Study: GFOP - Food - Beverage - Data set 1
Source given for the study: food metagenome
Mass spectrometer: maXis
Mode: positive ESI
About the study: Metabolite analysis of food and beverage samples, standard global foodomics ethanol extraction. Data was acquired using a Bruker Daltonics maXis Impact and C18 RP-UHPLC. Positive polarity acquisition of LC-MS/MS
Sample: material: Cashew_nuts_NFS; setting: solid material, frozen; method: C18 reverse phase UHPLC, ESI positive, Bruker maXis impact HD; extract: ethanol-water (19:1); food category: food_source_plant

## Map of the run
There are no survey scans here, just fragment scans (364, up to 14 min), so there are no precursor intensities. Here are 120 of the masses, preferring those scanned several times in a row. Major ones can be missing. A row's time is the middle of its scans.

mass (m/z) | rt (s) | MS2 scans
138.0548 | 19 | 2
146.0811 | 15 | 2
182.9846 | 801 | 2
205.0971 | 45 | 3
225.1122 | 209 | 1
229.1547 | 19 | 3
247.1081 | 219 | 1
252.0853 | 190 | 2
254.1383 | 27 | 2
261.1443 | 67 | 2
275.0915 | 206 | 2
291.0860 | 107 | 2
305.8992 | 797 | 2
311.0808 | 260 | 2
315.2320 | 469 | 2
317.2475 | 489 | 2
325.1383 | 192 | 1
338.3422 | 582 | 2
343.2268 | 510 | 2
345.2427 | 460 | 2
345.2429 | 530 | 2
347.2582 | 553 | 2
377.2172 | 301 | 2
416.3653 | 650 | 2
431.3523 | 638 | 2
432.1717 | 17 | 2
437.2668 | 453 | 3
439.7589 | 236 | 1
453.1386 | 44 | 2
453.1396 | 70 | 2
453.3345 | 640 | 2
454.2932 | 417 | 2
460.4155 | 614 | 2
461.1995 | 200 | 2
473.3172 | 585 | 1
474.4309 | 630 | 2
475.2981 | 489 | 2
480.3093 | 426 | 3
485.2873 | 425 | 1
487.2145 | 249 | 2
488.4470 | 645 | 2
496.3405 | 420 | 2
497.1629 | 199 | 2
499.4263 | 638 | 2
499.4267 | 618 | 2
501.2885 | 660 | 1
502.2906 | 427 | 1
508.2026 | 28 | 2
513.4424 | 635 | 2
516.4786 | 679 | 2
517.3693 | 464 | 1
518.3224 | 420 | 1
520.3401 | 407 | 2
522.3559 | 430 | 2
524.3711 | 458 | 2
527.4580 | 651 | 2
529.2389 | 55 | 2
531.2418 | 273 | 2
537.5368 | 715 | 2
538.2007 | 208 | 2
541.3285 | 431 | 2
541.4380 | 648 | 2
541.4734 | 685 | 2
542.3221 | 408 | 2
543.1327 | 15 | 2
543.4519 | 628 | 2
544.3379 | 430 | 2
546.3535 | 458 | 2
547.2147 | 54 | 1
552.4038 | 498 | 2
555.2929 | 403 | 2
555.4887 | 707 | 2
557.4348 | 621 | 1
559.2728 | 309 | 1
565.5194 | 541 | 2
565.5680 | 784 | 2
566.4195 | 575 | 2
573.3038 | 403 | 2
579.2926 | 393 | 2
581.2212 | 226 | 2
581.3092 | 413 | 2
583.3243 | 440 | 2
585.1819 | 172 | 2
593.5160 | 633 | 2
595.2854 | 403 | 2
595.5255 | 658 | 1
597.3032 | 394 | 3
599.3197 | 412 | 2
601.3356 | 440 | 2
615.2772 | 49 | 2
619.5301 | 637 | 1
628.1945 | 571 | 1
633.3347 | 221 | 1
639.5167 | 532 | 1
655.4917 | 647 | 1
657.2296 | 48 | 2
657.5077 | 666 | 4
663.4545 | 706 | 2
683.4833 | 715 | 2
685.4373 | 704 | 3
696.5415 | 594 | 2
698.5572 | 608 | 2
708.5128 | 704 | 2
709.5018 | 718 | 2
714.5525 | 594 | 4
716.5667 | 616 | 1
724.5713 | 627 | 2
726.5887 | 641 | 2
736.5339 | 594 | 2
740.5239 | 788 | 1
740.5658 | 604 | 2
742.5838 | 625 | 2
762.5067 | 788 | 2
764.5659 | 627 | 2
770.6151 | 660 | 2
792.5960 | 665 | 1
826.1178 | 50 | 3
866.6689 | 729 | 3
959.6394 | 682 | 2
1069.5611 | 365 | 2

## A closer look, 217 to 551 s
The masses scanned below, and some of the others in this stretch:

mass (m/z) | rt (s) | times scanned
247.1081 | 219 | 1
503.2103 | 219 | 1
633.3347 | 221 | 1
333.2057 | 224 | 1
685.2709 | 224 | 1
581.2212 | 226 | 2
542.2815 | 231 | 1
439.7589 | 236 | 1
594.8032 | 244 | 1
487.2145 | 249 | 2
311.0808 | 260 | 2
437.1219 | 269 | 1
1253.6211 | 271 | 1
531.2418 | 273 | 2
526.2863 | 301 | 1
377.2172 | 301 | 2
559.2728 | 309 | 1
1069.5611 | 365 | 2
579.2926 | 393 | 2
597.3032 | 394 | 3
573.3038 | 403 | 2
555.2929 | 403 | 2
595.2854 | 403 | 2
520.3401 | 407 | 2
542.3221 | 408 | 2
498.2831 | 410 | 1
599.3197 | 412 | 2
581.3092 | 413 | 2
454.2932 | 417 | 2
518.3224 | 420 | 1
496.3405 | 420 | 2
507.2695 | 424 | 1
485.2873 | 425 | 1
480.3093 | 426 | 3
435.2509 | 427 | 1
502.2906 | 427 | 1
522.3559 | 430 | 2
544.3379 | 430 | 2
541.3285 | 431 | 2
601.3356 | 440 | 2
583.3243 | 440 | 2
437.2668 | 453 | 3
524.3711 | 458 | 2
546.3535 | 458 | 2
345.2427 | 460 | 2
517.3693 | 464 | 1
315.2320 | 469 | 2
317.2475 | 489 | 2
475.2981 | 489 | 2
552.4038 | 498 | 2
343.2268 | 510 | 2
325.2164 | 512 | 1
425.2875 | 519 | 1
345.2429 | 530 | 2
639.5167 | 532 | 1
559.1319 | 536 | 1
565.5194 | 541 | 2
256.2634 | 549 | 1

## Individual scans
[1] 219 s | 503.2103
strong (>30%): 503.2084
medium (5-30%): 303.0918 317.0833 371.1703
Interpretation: Best ion formula, uncertain: C21H36NaO12+.
Peak formulas, by exact mass:
  503.2084 C21H36NaO12+ (precursor)
  371.1703 C18H27O8+
  317.0833 C11H18NaO9+
  303.0918 C9H19O11+

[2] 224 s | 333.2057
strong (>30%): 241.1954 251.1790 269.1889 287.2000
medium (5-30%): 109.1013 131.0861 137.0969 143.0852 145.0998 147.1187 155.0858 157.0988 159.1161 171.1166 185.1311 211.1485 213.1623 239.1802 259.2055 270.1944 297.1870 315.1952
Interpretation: The ion is C20H29O4+.
Peak formulas, by exact mass:
  315.1952 C20H27O3+ (H2O lost)
  287.2000 C19H27O2+ (CH2O2 lost)
  269.1889 C19H25O+ (CH2O2 + H2O lost)
  259.2055 C18H27O+ (C2H2O3 lost)
  251.1790 C19H23+
  241.1954 C18H25+ (C2H4O4 lost)
  239.1802 C18H23+ (C2H6O4 lost)
  211.1485 C16H19+
  171.1166 C13H15+
  159.1161 C12H15+
  155.0858 C12H11+
  143.0852 C11H11+
  137.0969 C9H13O+
  131.0861 C10H11+
  109.1013 C8H13+

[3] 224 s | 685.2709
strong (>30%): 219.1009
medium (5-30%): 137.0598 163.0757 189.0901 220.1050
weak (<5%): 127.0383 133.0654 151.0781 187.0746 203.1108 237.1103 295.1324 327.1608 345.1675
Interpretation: The ion is C32H45O16+.
Ranked candidates for C32H44O16 [M+H]+:
  12% Clemastanin B, COc1cc(CC2COC(c3ccc(OC4OC(CO)C(O)C(O)C4O)c(OC)c3)C2CO)ccc1OC1OC(CO)C(O)C(O)C1O
  88% none of these
Peak formulas, by exact mass:
  295.1324 C19H19O3+
  219.1009 C13H15O3+
  189.0901 C12H13O2+
  163.0757 C10H11O2+
  137.0598 C8H9O2+

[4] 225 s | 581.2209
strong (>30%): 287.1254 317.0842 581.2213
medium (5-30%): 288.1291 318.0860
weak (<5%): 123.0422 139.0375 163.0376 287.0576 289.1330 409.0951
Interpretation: Ion C26H38NaO13+, likely [M+Na]+ of C26H38O13; structure open.
Peak formulas, by exact mass:
  581.2213 C26H38NaO13+ (precursor)
  317.0842 C11H18NaO9+
  287.1254 C15H20NaO4+

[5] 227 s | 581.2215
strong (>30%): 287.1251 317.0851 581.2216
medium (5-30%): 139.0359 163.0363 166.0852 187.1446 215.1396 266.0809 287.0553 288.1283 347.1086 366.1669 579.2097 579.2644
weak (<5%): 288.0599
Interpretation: Ion C26H38NaO13+, likely [M+Na]+ of C26H38O13; structure open.
Peak formulas, by exact mass:
  581.2216 C26H38NaO13+ (precursor)
  347.1086 C16H20NaO7+
  287.1251 C15H20NaO4+
  287.0553 C15H11O6+
  215.1396 C13H20NaO+
  163.0363 C7H8NaO3+
  139.0359 C5H8NaO3+

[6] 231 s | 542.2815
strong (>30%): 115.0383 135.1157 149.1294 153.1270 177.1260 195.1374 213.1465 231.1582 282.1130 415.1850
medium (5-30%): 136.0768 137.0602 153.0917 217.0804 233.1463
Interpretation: Low-mass fragments fit 137.0602 C8H9O2+, 115.0383 C5H7O3+.

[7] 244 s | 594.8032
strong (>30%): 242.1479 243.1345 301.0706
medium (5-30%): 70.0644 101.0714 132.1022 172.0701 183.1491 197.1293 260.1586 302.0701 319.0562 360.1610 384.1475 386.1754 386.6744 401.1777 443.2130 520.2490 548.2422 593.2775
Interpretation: Low-mass fragments fit 132.1022 C6H14NO2+, 101.0714 C4H9N2O+, 70.0644 C4H8N+. Possible markers: 70.0644 (proline immonium).

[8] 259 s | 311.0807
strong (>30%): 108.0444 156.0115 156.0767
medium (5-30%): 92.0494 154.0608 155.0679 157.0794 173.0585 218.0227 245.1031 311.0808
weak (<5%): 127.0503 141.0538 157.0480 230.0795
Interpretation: [M+H]+ of C12H14N4O4S, probably Sulfadimethoxine, COc1cc(NS(=O)(=O)c2ccc(N)cc2)nc(OC)n1.
Ranked candidates for C12H14N4O4S [M+H]+:
  79% Sulfadimethoxine, COc1cc(NS(=O)(=O)c2ccc(N)cc2)nc(OC)n1
  9% sulphamoprine, COc1cc(OC)nc(NS(=O)(=O)c2ccc(N)cc2)n1
  5% Sulfadoxine, COc1ncnc(NS(=O)(=O)c2ccc(N)cc2)c1OC
  7% none of these
Peak formulas, by exact mass:
  311.0808 C12H15N4O4S+ (precursor)
  245.1031 C12H13N4O2+ (H2O2S lost)
  218.0227 C6H8N3O4S+ (*S(=O)(=O)Nc1cc(OC)nc(OC)n1)
  156.0767 C6H10N3O2+ (*Nc1cc(OC)nc(OC)n1)
  156.0115 C6H6NO2S+ (*S(=O)(=O)c1ccc(N)cc1)
  154.0608 C6H8N3O2+ (*Nc1cc(OC)nc(OC)n1)
  127.0503 C5H7N2O2+
  108.0444 C6H6NO+
  92.0494 C6H6N+ (*c1ccc(N)cc1)

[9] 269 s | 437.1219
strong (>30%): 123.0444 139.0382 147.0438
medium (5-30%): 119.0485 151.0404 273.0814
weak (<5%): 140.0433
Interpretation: Ion C24H21O8+, likely [M+H]+ of C24H20O8; structure open.
Ranked candidates for C24H20O8 [M+H]+:
  20% O=C(C=Cc1ccc(O)cc1)OC1Cc2c(O)cc(O)cc2OC1c1ccc(O)c(O)c1 (in silico)
  80% none of these
Peak formulas, by exact mass:
  147.0438 C9H7O2+
  139.0382 C7H7O3+
  123.0444 C7H7O2+
  119.0485 C8H7O+

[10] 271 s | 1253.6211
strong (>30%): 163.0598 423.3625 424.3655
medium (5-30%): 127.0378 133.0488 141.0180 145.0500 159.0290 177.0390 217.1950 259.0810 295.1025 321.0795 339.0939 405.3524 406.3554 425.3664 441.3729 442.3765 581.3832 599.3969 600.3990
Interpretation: Tentatively CC1(C)CC(OC2OCC(O)C(O)C2OC2OC(CO)C(O)C(O)C2O)C2(C)CCC3(C)C(=CCC4C5(C)CCC(OC6OC(C(=O)O)C(O)C(O)C6OC6OC(CO)C(O)C(O)C6OC6OC(CO)C(O)C(O)C6O)C(C)(CO)C5CCC43C)C2C1 or a related isomer (C59H96O28, [M+H]+).
Peak formulas, by exact mass:
  441.3729 C30H49O2+
  423.3625 C30H47O+
  405.3524 C30H45+
  295.1025 C11H19O9+
  259.0810 C11H15O7+
  217.1950 C16H25+
  177.0390 C6H9O6+
  163.0598 C6H11O5+
  159.0290 C6H7O5+
  145.0500 C6H9O4+
  141.0180 C6H5O4+
  133.0488 C5H9O4+

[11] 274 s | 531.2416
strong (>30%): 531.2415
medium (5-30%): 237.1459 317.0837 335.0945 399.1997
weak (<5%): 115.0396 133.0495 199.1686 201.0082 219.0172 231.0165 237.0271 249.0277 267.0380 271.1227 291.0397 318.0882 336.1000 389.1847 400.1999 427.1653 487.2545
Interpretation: Losses from the precursor: C5H8O4 to 399.1997. Low-mass fragments fit 133.0495 C5H9O4+, 115.0396 C5H7O3+.

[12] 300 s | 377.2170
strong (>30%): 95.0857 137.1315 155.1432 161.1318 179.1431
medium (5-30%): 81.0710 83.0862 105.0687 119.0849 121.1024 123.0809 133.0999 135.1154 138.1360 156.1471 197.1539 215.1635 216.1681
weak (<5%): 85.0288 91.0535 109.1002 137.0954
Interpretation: Ion C18H33O8+, likely [M+H]+ of C18H32O8; structure open.
Peak formulas, by exact mass:
  215.1635 C12H23O3+
  197.1539 C12H21O2+
  179.1431 C12H19O+
  161.1318 C12H17+
  155.1432 C10H19O+
  137.1315 C10H17+
  123.0809 C8H11O+
  119.0849 C9H11+
  109.1002 C8H13+
  95.0857 C7H11+
  91.0535 C7H7+
  85.0288 C4H5O2+
  83.0862 C6H11+

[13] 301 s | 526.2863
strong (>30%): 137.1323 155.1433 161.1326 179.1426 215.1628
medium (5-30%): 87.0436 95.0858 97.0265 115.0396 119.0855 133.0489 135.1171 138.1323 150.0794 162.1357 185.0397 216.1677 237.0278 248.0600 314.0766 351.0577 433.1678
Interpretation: Ion C23H44NO12+, likely [M+NH4]+ of C23H40O12; structure open.
Peak formulas, by exact mass:
  248.0600 C5H14NO10+
  179.1426 C12H19O+
  161.1326 C12H17+
  155.1433 C10H19O+
  137.1323 C10H17+
  135.1171 C10H15+
  133.0489 C5H9O4+
  119.0855 C9H11+
  115.0396 C5H7O3+
  95.0858 C7H11+
  87.0436 C4H7O2+

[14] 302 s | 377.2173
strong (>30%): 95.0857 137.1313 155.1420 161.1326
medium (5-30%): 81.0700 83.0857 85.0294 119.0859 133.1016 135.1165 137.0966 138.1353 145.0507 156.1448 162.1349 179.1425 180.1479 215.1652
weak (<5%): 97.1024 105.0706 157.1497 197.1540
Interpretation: Losses from the precursor: C6H10O5 to 215.1652. Low-mass fragments fit 161.1326 C12H17+, 145.0507 C7H5N4+, 137.0966 C9H13O+, 135.1165 C10H15+, 133.1016 C10H13+, 119.0859 C9H11+, 95.0857 C7H11+, 83.0857 C6H11+, 81.0700 C6H9+.

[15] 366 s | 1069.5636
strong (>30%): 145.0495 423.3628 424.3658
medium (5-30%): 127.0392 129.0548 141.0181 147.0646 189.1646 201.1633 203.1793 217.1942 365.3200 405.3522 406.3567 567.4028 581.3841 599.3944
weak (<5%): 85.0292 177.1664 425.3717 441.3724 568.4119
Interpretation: [M+H]+ of C54H84O21; probably Soyasaponin bg, CC1=C(O)C(=O)CC(OC2CC(C)(C)CC3C4=CCC5C6(C)CCC(OC7OC(C(=O)O)C(O)C(O)C7OC7OC(CO)C(O)C(O)C7OC7OC(C)C(O)C(O)C7O)C(C)(CO)C6CCC5(C)C4(C)CCC23C)O1 or a near isomer.
Peak formulas, by exact mass:
  599.3944 C36H55O7+
  441.3724 C30H49O2+
  423.3628 C30H47O+
  405.3522 C30H45+
  365.3200 C27H41+
  217.1942 C16H25+
  203.1793 C15H23+
  201.1633 C15H21+
  189.1646 C14H21+
  147.0646 C6H11O4+
  145.0495 C6H9O4+
  141.0181 C6H5O4+
  129.0548 C6H9O3+
  127.0392 C6H7O3+
  85.0292 C4H5O2+

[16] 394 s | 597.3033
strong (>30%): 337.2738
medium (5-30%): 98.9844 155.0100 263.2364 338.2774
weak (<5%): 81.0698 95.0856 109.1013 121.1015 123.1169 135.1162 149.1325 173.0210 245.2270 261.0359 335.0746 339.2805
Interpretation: Tentatively the lipid LPI 18:2 (C27H49O12P, [M+H]+).
Peak formulas, by exact mass:
  337.2738 C21H37O3+
  335.0746 C9H20O11P+
  263.2364 C18H31O+
  261.0359 C6H14O9P+
  173.0210 C3H10O6P+
  155.0100 C3H8O5P+
  98.9844 H4O4P+

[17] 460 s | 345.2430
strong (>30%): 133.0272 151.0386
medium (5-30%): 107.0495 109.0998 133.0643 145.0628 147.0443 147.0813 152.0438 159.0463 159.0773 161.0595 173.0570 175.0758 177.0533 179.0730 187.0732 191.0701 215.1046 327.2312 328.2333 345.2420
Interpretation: Losses from the precursor: H2O to 327.2312. Low-mass fragments fit 107.0495 C7H7O+.

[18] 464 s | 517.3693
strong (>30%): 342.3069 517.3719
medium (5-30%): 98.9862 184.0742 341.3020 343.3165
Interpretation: Best ion formula, uncertain: C26H54NaO8+. Another ion of the same compound would help confirm this.

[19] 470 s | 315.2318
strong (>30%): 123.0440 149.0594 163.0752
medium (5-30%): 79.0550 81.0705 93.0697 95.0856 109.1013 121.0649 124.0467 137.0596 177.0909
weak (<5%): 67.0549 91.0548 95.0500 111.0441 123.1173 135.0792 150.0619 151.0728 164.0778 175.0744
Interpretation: Tentatively 5-(8,11,14-pentadecatrienyl)resorcinol, C=CCC=CCC=CCCCCCCCc1cc(O)cc(O)c1 or a related isomer (C21H30O2, [M+H]+).
Peak formulas, by exact mass:
  177.0909 C11H13O2+
  163.0752 C10H11O2+
  149.0594 C9H9O2+
  137.0596 C8H9O2+
  123.0440 C7H7O2+
  121.0649 C8H9O+
  109.1013 C8H13+
  95.0856 C7H11+
  93.0697 C7H9+
  91.0548 C7H7+
  81.0705 C6H9+
  79.0550 C6H7+

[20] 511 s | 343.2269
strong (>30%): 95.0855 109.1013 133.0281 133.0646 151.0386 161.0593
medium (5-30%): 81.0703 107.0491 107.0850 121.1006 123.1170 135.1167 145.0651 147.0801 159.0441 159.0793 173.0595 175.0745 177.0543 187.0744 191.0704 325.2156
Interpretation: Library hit: 2-Hydroxy-6-[(8Z,11Z)-8,11,14-pentadecatrien-1-yl]benzoic acid; C22H30O3; [M+H]+; C=CCC=CCC=CCCCCCCCc1cccc(O)c1C(=O)O. Chain, branch and double-bond positions are not determined.
Peak formulas, by exact mass:
  325.2156 C22H29O2+ (H2O lost)
  191.0704 C11H11O3+
  187.0744 C12H11O2+
  177.0543 C10H9O3+
  175.0745 C11H11O2+
  173.0595 C11H9O2+
  161.0593 C10H9O2+
  159.0441 C10H7O2+
  151.0386 C8H7O3+
  147.0801 C10H11O+
  145.0651 C10H9O+
  135.1167 C10H15+
  133.0646 C9H9O+
  133.0281 C8H5O2+
  123.1170 C9H15+
  121.1006 C9H13+
  109.1013 C8H13+
  107.0850 C8H11+
  107.0491 C7H7O+
  95.0855 C7H11+
  81.0703 C6H9+

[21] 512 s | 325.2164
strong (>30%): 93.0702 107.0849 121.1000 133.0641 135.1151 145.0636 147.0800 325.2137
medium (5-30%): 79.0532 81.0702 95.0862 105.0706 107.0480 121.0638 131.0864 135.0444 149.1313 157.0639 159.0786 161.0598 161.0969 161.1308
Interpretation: Appears at about the same time as scan 20, and together they fit one molecule, C22H30O3, as [M+H]+ there and [M+H-H2O]+ here. Going by this scan only: Low-mass fragments fit 107.0849 C8H11+, 93.0702 C7H9+, 81.0702 C6H9+.

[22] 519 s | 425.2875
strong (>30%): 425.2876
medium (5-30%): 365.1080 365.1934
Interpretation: Best ion formula, uncertain: C22H42NaO6+. Another ion of the same compound would help confirm this.

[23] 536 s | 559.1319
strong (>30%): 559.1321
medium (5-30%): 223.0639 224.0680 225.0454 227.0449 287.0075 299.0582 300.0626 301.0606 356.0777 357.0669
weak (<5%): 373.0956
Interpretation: Reads as siloxane background ion. This scan alone may not settle the call.

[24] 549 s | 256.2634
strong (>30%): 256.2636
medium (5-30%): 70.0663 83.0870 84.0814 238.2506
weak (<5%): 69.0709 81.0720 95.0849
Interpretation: The ion is C16H34NO+. This scan alone may not settle the call.

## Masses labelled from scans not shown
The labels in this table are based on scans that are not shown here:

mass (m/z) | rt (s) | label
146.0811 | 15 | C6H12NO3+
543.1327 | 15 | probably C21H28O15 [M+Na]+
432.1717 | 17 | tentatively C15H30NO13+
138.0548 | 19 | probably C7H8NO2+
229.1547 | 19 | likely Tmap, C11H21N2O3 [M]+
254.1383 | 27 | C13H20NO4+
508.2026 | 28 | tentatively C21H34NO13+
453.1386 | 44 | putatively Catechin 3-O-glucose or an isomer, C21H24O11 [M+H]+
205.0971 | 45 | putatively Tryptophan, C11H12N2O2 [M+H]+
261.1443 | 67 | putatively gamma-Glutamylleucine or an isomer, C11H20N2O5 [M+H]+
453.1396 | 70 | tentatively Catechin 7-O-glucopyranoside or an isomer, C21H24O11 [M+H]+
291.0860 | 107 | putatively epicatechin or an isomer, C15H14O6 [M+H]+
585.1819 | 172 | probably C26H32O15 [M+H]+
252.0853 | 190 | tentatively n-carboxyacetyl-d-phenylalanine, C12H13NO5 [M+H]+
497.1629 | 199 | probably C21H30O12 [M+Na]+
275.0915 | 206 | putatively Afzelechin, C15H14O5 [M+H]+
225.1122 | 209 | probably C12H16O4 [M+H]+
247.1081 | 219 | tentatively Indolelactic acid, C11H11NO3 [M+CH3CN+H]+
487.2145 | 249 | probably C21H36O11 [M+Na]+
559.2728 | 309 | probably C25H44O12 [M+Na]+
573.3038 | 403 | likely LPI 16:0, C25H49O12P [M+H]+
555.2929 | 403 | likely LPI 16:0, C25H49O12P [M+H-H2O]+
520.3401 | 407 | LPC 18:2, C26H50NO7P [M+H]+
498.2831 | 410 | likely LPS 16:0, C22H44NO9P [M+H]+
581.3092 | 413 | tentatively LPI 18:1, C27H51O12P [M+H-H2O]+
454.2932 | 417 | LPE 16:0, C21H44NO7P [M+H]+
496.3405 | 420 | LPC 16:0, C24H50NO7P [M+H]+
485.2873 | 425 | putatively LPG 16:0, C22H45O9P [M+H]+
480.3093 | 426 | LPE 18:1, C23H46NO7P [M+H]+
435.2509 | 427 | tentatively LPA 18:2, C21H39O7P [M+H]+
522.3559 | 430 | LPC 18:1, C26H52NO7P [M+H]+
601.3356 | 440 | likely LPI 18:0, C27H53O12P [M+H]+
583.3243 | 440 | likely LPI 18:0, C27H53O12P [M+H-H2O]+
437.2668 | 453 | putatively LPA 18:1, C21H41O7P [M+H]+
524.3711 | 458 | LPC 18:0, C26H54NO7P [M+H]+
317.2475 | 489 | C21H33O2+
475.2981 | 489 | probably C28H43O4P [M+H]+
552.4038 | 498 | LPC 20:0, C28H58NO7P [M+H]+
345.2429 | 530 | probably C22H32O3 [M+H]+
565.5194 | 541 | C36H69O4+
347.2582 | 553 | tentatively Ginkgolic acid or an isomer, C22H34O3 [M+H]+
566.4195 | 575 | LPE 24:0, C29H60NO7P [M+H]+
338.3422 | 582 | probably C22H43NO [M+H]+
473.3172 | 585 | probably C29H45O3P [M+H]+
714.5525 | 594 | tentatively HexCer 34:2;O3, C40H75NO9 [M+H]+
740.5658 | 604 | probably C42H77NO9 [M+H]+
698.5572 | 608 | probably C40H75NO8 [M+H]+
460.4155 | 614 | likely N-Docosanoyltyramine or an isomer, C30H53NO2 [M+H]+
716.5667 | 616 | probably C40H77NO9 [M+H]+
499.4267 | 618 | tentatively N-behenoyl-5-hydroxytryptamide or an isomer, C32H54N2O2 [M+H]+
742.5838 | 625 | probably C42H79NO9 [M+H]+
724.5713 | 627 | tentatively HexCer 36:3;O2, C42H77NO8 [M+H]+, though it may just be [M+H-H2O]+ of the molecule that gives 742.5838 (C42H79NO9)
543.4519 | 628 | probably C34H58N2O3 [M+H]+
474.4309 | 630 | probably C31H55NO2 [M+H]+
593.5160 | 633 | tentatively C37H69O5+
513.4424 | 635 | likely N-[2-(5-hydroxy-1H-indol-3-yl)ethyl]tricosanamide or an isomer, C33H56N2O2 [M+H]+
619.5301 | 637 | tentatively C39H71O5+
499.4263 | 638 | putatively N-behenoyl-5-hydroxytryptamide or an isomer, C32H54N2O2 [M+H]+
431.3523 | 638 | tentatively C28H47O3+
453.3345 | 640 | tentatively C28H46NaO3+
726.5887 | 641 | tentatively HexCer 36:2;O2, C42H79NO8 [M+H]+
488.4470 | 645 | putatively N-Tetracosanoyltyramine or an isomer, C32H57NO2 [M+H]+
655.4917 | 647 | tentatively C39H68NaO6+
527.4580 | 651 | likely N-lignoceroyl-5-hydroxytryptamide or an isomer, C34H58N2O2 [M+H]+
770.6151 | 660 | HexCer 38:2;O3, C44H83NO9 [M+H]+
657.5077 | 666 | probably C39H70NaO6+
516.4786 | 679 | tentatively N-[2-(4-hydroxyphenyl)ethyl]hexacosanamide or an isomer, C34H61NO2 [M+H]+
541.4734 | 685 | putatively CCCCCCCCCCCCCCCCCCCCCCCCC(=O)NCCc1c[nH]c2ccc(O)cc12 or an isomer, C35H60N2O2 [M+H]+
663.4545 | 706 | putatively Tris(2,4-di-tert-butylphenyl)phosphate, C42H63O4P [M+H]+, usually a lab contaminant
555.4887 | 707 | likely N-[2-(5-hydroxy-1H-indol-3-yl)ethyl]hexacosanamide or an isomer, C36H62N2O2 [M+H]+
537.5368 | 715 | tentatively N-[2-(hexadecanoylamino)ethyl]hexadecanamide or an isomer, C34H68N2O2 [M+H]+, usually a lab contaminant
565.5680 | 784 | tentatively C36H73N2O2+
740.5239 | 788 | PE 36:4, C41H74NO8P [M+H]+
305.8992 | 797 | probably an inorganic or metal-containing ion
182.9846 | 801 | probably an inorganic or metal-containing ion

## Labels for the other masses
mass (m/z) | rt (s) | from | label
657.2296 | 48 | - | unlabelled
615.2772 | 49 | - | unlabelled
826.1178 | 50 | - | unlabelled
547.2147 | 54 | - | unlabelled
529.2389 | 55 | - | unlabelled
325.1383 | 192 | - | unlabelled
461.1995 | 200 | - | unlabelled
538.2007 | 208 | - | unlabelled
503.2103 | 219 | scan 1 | tentatively C21H36NaO12+
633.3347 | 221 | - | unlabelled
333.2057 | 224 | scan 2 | C20H29O4+
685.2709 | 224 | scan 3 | C32H45O16+
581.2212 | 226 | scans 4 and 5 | probably C26H38O13 [M+Na]+
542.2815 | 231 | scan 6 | unlabelled
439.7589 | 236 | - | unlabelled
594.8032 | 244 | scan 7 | unlabelled
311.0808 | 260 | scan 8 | likely Sulfadimethoxine, C12H14N4O4S [M+H]+, often an added standard
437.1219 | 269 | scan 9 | probably C24H20O8 [M+H]+
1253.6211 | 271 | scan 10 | tentatively CC1(C)CC(OC2OCC(O)C(O)C2OC2OC(CO)C(O)C(O)C2O)C2(C)CCC3(C)C(=CCC4C5(C)CCC(OC6OC(C(=O)O)C(O)C(O)C6OC6OC(CO)C(O)C(O)C6OC6OC(CO)C(O)C(O)C6O)C(C)(CO)C5CCC43C)C2C1 or an isomer, C59H96O28 [M+H]+
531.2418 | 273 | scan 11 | unlabelled
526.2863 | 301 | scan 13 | probably C23H40O12 [M+NH4]+
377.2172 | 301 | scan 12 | probably C18H32O8 [M+H]+
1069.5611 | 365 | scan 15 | likely Soyasaponin bg or an isomer, C54H84O21 [M+H]+
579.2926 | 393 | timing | probably [M+H-H2O]+ of the molecule that gives 597.3032 (tentatively LPI 18:2)
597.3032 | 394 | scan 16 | tentatively LPI 18:2, C27H49O12P [M+H]+
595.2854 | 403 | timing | probably [M+Na]+ of the molecule that gives 573.3038 (likely LPI 16:0)
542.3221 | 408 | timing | probably [M+Na]+ of the molecule that gives 520.3401 (LPC 18:2)
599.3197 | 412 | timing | probably [M+H]+ of the molecule that gives 581.3092 (tentatively LPI 18:1)
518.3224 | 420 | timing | probably [M+Na]+ of the molecule that gives 496.3405 (LPC 16:0)
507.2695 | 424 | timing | probably [M+Na]+ of the molecule that gives 485.2873 (putatively LPG 16:0)
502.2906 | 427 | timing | probably [M+Na]+ of the molecule that gives 480.3093 (LPE 18:1)
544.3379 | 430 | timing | probably [M+Na]+ of the molecule that gives 522.3559 (LPC 18:1)
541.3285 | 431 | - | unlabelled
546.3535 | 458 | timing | probably [M+Na]+ of the molecule that gives 524.3711 (LPC 18:0)
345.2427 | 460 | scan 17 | unlabelled
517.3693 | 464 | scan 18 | tentatively C26H54NaO8+
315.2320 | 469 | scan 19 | tentatively 5-(8,11,14-pentadecatrienyl)resorcinol or an isomer, C21H30O2 [M+H]+
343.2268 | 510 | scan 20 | putatively 2-Hydroxy-6-[(8Z,11Z)-8,11,14-pentadecatrien-1-yl]benzoic acid or an isomer, C22H30O3 [M+H]+
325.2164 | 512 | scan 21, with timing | probably [M+H-H2O]+ of the molecule that gives 343.2268 (C22H30O3)
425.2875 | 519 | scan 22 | tentatively C22H42NaO6+
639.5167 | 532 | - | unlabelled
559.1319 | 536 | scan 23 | probably a siloxane background ion
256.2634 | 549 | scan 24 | probably C16H34NO+
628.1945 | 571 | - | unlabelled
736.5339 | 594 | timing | probably [M+Na]+ of the molecule that gives 714.5525 (tentatively HexCer 34:2;O3)
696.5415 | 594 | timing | probably [M+H-H2O]+ of the molecule that gives 714.5525 (tentatively HexCer 34:2;O3)
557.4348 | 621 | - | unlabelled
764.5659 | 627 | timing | probably [M+Na]+ of the molecule that gives 742.5838 (C42H79NO9)
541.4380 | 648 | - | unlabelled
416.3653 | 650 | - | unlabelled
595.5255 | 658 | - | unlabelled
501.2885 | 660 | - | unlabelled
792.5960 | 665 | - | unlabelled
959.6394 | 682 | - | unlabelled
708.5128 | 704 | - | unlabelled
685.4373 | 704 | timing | probably [M+Na]+ of the molecule that gives 663.4545 (putatively Tris(2,4-di-tert-butylphenyl)phosphate), usually a lab contaminant
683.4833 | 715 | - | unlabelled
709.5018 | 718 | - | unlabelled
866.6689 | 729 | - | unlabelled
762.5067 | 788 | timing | probably [M+Na]+ of the molecule that gives 740.5239 (PE 36:4)

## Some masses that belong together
- At 394 s, 2 masses probably come from one molecule, tentatively LPI 18:2 (C27H49O12P): 597.3032 [M+H]+ and 579.2926 [M+H-H2O]+.
- At 403 s, 2 masses probably come from one molecule, likely LPI 16:0 (C25H49O12P): 573.3038 [M+H]+ and 595.2854 [M+Na]+.
- At 407 s, 2 masses probably come from one molecule, LPC 18:2 (C26H50NO7P): 520.3401 [M+H]+ and 542.3221 [M+Na]+.
- At 413 s, 2 masses probably come from one molecule, tentatively LPI 18:1 (C27H51O12P): 581.3092 [M+H-H2O]+ and 599.3197 [M+H]+.
- At 420 s, 2 masses probably come from one molecule, LPC 16:0 (C24H50NO7P): 496.3405 [M+H]+ and 518.3224 [M+Na]+.
- At 425 s, 2 masses probably come from one molecule, putatively LPG 16:0 (C22H45O9P): 485.2873 [M+H]+ and 507.2695 [M+Na]+.
- At 426 s, 2 masses probably come from one molecule, LPE 18:1 (C23H46NO7P): 480.3093 [M+H]+ and 502.2906 [M+Na]+.
- At 430 s, 2 masses probably come from one molecule, LPC 18:1 (C26H52NO7P): 522.3559 [M+H]+ and 544.3379 [M+Na]+.
- At 458 s, 2 masses probably come from one molecule, LPC 18:0 (C26H54NO7P): 524.3711 [M+H]+ and 546.3535 [M+Na]+.
- At 510 s, 2 masses probably come from one molecule, putatively 2-Hydroxy-6-[(8Z,11Z)-8,11,14-pentadecatrien-1-yl]benzoic acid or an isomer (C22H30O3): 343.2268 [M+H]+ and 325.2164 [M+H-H2O]+.
- At 594 s, 3 masses probably come from one molecule, tentatively HexCer 34:2;O3 (C40H75NO9): 714.5525 [M+H]+, 736.5339 [M+Na]+ and 696.5415 [M+H-H2O]+.
- At 625 s, 2 masses probably come from one molecule, C42H79NO9: 742.5838 [M+H]+ and 764.5659 [M+Na]+.
- At 706 s, 2 masses probably come from one molecule, putatively Tris(2,4-di-tert-butylphenyl)phosphate (C42H63O4P), usually a lab contaminant: 663.4545 [M+H]+ and 685.4373 [M+Na]+.
- At 788 s, 2 masses probably come from one molecule, PE 36:4 (C41H74NO8P): 740.5239 [M+H]+ and 762.5067 [M+Na]+.